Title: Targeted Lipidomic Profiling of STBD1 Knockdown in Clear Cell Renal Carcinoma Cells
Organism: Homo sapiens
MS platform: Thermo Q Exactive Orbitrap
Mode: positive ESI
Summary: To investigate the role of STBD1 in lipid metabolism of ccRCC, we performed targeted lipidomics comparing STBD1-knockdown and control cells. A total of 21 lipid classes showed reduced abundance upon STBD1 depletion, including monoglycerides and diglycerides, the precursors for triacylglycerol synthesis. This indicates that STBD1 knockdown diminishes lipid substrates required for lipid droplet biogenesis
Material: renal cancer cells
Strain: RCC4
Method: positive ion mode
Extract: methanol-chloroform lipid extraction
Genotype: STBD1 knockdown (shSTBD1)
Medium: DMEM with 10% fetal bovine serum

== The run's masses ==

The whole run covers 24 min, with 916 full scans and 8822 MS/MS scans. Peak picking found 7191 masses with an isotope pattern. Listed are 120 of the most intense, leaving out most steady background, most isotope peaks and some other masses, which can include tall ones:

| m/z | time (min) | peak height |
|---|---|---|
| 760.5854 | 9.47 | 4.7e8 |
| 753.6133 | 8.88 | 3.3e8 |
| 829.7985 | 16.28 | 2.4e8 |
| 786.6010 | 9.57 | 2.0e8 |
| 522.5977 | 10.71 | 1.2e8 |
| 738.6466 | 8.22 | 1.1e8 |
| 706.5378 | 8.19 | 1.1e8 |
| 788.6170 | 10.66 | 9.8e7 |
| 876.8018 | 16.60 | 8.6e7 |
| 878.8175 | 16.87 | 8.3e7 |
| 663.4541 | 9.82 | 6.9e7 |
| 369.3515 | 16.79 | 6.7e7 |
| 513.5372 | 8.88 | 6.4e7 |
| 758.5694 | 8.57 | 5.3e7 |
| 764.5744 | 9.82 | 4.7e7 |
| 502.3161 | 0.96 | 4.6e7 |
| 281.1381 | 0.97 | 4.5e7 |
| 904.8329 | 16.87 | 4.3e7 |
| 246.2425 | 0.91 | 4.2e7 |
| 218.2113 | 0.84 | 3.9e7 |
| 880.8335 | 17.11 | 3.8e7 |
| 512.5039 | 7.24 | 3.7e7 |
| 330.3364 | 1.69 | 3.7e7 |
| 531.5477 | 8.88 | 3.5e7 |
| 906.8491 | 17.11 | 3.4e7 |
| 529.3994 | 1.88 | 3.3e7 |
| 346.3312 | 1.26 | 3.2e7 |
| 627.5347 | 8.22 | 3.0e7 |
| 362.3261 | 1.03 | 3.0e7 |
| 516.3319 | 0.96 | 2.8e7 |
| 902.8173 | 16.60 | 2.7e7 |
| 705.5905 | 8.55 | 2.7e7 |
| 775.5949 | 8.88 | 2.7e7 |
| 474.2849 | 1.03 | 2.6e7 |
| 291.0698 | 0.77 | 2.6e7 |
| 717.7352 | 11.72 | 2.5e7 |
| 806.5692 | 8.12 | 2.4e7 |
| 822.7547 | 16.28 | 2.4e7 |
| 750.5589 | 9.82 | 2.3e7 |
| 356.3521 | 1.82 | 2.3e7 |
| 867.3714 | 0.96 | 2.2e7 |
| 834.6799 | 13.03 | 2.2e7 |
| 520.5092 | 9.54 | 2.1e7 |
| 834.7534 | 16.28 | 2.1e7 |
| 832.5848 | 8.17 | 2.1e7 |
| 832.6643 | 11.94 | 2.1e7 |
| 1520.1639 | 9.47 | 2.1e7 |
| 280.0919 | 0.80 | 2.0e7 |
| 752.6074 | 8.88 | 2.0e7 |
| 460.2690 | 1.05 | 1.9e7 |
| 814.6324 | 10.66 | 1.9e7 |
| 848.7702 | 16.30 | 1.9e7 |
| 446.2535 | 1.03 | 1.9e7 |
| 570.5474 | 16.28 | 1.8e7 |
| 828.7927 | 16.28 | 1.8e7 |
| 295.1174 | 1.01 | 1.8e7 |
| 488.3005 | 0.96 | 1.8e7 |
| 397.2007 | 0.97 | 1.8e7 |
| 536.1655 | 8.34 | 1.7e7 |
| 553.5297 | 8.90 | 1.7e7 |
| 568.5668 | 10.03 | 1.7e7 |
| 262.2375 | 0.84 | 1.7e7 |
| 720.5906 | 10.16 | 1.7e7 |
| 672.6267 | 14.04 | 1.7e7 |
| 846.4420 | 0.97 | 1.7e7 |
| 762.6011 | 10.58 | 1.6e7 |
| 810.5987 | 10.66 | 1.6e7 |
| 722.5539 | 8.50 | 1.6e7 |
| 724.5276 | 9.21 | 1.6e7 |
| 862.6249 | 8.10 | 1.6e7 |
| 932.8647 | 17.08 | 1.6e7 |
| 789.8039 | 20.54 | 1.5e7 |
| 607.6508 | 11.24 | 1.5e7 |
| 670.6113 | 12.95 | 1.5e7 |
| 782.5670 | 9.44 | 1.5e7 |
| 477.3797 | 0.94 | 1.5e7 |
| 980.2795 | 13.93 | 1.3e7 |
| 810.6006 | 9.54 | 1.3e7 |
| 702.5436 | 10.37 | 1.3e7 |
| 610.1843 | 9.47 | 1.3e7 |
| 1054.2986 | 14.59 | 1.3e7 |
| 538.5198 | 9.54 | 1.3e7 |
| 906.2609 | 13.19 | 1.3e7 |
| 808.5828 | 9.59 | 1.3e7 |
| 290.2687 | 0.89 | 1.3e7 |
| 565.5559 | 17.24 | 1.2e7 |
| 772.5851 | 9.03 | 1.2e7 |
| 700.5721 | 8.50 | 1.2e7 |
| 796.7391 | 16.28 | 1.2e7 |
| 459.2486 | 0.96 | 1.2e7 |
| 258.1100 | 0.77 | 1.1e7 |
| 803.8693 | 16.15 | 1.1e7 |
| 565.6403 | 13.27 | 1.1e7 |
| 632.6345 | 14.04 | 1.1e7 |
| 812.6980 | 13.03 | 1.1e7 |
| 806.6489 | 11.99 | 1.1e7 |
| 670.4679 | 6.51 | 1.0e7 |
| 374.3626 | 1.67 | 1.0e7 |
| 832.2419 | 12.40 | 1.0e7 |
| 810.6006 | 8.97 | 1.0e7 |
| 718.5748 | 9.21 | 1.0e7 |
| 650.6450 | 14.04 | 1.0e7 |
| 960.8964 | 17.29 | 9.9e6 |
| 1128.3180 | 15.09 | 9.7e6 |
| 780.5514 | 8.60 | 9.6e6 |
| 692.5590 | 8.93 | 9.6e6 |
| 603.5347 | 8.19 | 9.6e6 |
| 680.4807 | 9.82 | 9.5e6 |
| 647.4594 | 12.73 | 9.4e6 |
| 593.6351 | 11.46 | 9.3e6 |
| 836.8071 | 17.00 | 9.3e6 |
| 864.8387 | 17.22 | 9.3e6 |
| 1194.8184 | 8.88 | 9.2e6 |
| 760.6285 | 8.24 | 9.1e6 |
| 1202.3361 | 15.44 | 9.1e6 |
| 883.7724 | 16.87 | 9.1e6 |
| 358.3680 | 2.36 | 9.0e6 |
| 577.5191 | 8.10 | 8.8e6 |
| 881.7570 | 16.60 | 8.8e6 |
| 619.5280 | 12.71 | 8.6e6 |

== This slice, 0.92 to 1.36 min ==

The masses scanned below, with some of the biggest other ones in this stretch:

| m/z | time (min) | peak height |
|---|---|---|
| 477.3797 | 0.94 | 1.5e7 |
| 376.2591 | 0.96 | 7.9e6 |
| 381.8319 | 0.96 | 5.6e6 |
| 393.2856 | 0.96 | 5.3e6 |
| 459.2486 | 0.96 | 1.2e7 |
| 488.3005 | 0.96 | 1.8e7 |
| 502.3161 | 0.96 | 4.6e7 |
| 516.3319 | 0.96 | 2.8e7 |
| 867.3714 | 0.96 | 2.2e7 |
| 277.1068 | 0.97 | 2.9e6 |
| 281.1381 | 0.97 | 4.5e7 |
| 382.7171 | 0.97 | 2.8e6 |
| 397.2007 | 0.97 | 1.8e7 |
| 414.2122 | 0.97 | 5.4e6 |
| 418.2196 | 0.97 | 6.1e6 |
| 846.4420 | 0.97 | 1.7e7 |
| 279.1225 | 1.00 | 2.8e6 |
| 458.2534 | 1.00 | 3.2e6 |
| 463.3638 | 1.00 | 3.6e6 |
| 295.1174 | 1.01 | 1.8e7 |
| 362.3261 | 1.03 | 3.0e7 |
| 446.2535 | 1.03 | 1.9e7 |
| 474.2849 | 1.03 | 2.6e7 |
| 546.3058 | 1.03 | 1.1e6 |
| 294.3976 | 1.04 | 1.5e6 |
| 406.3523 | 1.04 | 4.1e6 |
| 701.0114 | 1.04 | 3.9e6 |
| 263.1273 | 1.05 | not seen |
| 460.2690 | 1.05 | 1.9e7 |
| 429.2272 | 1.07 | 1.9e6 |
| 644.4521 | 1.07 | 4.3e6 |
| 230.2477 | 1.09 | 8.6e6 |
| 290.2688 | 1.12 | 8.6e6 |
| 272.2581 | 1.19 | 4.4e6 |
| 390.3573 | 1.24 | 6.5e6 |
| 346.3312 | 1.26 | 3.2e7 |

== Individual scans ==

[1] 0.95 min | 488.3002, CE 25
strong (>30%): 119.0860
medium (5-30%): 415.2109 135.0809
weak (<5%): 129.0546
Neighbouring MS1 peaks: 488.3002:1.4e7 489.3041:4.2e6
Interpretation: Composition C28H42NO6+; not identified further. Estimated probability 0.96.
Annotated peaks:
  119.0860: C9H11+
  135.0809: C9H11O+

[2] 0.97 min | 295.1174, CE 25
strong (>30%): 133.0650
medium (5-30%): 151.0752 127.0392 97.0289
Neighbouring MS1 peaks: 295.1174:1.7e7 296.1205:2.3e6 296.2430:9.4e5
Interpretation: Composition C15H19O6+; not identified further. Estimated probability 1.00.
Annotated peaks:
  97.0289: C5H5O2+
  127.0392: C6H7O3+
  133.0650: C9H9O+
  151.0752: C9H11O2+

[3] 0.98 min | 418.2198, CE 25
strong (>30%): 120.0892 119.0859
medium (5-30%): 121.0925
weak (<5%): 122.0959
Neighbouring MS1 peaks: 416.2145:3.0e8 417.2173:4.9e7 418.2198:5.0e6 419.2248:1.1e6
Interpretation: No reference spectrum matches. No confident formula. Fragments with one fitting formula: 119.0859 C9H11+.

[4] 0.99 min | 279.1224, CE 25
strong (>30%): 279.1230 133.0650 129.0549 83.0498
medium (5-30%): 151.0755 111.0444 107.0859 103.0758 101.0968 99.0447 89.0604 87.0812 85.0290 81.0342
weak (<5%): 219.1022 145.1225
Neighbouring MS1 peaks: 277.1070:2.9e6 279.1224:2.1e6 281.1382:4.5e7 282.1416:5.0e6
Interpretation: Composition C15H19O5+; not identified further. Estimated probability 0.98.
Annotated peaks:
  81.0342: C5H5O+
  83.0498: C5H7O+
  85.0290: C4H5O2+
  87.0812: C5H11O+
  89.0604: C4H9O2+
  99.0447: C5H7O2+
  101.0968: C6H13O+
  103.0758: C5H11O2+
  107.0859: C8H11+
  111.0444: C6H7O2+
  129.0549: C6H9O3+
  133.0650: C9H9O+
  151.0755: C9H11O2+
  279.1230: C15H19O5+ precursor

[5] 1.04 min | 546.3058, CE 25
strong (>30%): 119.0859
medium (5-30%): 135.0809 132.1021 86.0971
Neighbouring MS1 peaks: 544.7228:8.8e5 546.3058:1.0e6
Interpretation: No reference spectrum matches. Formula candidates: C30H44NO8+, score 0.77. If C30H44NO8+: fragments: 135.0809 C9H11O+, 132.1021 C6H14NO2+, 119.0859 C9H11+, 86.0971 C5H12N+.

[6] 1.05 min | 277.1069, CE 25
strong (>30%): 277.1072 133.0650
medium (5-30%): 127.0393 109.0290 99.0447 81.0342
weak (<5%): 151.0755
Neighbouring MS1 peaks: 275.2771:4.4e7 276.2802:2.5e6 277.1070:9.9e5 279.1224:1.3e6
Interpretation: Composition C15H17O5+; not identified further. Estimated probability 0.99.
Annotated peaks:
  81.0342: C5H5O+
  99.0447: C5H7O2+
  109.0290: C6H5O2+
  127.0393: C6H7O3+
  133.0650: C9H9O+
  151.0755: C9H11O2+
  277.1072: C15H17O5+ precursor

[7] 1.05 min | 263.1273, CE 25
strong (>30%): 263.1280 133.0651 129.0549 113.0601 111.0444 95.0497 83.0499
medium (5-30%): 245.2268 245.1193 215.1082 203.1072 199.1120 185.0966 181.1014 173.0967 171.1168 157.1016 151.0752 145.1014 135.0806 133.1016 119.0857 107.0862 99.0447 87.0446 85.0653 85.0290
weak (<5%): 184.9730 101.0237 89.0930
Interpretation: Composition C15H19O4+; not identified further. Estimated probability 0.99.
Annotated peaks:
  83.0499: C5H7O+
  85.0290: C4H5O2+
  85.0653: C5H9O+
  87.0446: C4H7O2+
  95.0497: C6H7O+
  99.0447: C5H7O2+
  101.0237: C4H5O3+
  107.0862: C8H11+
  111.0444: C6H7O2+
  113.0601: C6H9O2+
  119.0857: C9H11+
  129.0549: C6H9O3+
  133.0651: C9H9O+
  133.1016: C10H13+
  135.0806: C9H11O+
  145.1014: C11H13+
  151.0752: C9H11O2+
  157.1016: C12H13+
  171.1168: C13H15+
  173.0967: C12H13O+
  181.1014: C14H13+
  185.0966: C13H13O+
  199.1120: C14H15O+
  203.1072: C13H15O2+
  215.1082: C14H15O2+
  245.1193: C15H17O3+
  263.1280: C15H19O4+ precursor

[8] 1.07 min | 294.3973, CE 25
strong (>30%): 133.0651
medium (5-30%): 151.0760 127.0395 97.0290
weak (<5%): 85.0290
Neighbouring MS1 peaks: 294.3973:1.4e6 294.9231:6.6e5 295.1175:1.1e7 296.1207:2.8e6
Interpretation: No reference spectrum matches. No confident formula.

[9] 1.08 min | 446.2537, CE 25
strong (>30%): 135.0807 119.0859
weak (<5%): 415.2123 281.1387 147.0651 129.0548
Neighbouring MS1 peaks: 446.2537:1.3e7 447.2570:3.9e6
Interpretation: Likely formula C25H32O6 ([M+NH4]+, ion C25H36NO6+). Estimated probability 0.90.
Annotated peaks:
  119.0859: C9H11+
  135.0807: C9H11O+
  415.2123: C24H31O6+
Candidates for C25H32O6 [M+NH4]+, with the chance of each:
  0.13 Cc1ccc(C2OC(C(O)CO)C3OC(c4ccc(C)c(C)c4)OC(C)C3O2)cc1C
  0.09 Cc1ccc(C2OC3COC(c4ccc(C(C)C)cc4)OC3C(C(O)CO)O2)cc1C
  0.05 Cc1ccc(C2OCC3OC(c4ccc(C(C)C)cc4)OC(C(O)CO)C3O2)cc1C
  0.73 none of these

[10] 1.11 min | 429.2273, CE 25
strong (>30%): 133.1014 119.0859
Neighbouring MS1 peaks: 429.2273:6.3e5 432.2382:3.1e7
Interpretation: Elutes with scan 9, and together they fit one molecule, C25H32O6, as [M+NH4]+ there and [M+H]+ here. That would make the ion C25H33O6+.
Annotated peaks:
  119.0859: C9H11+
  133.1014: C10H13+

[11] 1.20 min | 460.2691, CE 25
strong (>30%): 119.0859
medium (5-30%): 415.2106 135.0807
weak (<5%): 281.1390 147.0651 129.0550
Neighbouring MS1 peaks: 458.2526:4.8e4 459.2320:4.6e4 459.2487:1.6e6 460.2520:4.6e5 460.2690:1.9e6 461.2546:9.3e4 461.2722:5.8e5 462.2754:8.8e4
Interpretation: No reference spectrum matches. Formula candidates: C26H38NO6+, score 0.73. If C26H38NO6+: assigned ions: 281.1390 C15H21O5+, 135.0807 C9H11O+, 119.0859 C9H11+.

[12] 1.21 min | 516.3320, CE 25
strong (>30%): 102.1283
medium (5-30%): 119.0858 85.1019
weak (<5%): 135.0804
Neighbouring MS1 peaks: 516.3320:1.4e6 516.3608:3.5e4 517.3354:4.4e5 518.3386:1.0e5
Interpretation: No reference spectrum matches. No confident formula. Fragments with one fitting formula: 119.0858 C9H11+, 102.1283 C6H16N+, 85.1019 C6H13+.

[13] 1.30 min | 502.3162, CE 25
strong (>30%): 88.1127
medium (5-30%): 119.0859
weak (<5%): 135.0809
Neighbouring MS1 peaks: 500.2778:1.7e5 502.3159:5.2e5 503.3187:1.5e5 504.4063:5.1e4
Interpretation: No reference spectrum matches. Formula candidates: C29H44NO6+, score 0.86. Fragments with one fitting formula: 119.0859 C9H11+, 88.1127 C5H14N+.

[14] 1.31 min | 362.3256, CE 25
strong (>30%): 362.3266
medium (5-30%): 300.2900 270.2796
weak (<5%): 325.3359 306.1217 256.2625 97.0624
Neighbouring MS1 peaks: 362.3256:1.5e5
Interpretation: Ion formula probably C20H44NO4+. A better scan would help confirm this.

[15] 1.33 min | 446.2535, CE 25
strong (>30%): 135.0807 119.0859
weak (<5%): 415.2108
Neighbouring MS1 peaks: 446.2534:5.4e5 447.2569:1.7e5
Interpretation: Likely formula C25H32O6 ([M+NH4]+, ion C25H36NO6+). Estimated probability 0.89.
Annotated peaks:
  119.0859: C9H11+
  135.0807: C9H11O+
Candidates for C25H32O6 [M+NH4]+, with the chance of each:
  0.13 Cc1ccc(C2OC(C(O)CO)C3OC(c4ccc(C)c(C)c4)OC(C)C3O2)cc1C
  0.09 Cc1ccc(C2OC3COC(c4ccc(C(C)C)cc4)OC3C(C(O)CO)O2)cc1C
  0.05 Cc1ccc(C2OCC3OC(c4ccc(C(C)C)cc4)OC(C(O)CO)C3O2)cc1C
  0.73 none of these

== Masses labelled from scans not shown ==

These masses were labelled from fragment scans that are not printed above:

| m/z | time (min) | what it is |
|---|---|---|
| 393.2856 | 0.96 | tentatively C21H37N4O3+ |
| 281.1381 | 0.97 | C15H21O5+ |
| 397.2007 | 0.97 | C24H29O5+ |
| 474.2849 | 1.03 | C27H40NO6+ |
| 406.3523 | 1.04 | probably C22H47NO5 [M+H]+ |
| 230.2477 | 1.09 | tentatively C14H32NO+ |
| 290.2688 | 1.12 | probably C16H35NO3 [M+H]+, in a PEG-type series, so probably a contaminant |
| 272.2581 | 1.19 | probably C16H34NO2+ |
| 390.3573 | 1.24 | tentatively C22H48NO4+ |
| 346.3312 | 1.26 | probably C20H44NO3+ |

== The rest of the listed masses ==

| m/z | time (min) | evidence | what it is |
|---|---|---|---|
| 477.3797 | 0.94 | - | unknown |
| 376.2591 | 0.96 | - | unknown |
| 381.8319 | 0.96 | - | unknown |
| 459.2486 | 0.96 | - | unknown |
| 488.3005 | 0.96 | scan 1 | C28H42NO6+ |
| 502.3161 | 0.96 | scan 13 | unknown |
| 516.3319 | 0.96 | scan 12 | unknown |
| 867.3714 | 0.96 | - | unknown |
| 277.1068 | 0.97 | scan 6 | C15H17O5+ |
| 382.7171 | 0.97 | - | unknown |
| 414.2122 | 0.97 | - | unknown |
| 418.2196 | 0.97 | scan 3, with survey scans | probably an isotope peak of 415.2112 |
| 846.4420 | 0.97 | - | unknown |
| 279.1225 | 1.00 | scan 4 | C15H19O5+ |
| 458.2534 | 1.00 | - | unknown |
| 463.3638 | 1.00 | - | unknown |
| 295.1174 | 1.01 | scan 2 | C15H19O6+ |
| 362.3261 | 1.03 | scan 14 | tentatively C20H44NO4+ |
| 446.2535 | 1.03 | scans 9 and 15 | probably C25H32O6 [M+NH4]+ |
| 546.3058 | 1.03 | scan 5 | unknown |
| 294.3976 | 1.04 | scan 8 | unknown |
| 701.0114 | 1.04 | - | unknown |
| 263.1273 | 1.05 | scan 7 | C15H19O4+ (not in the survey scan, so doubtful) |
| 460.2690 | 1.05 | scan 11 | unknown |
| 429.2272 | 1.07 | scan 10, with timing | probably [M+H]+ of the molecule that gives 446.2535 (C25H32O6) |
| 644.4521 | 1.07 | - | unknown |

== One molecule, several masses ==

- At 1.03 min, 2 masses probably come from one molecule, C25H32O6: 446.2535 [M+NH4]+ and 429.2272 [M+H]+.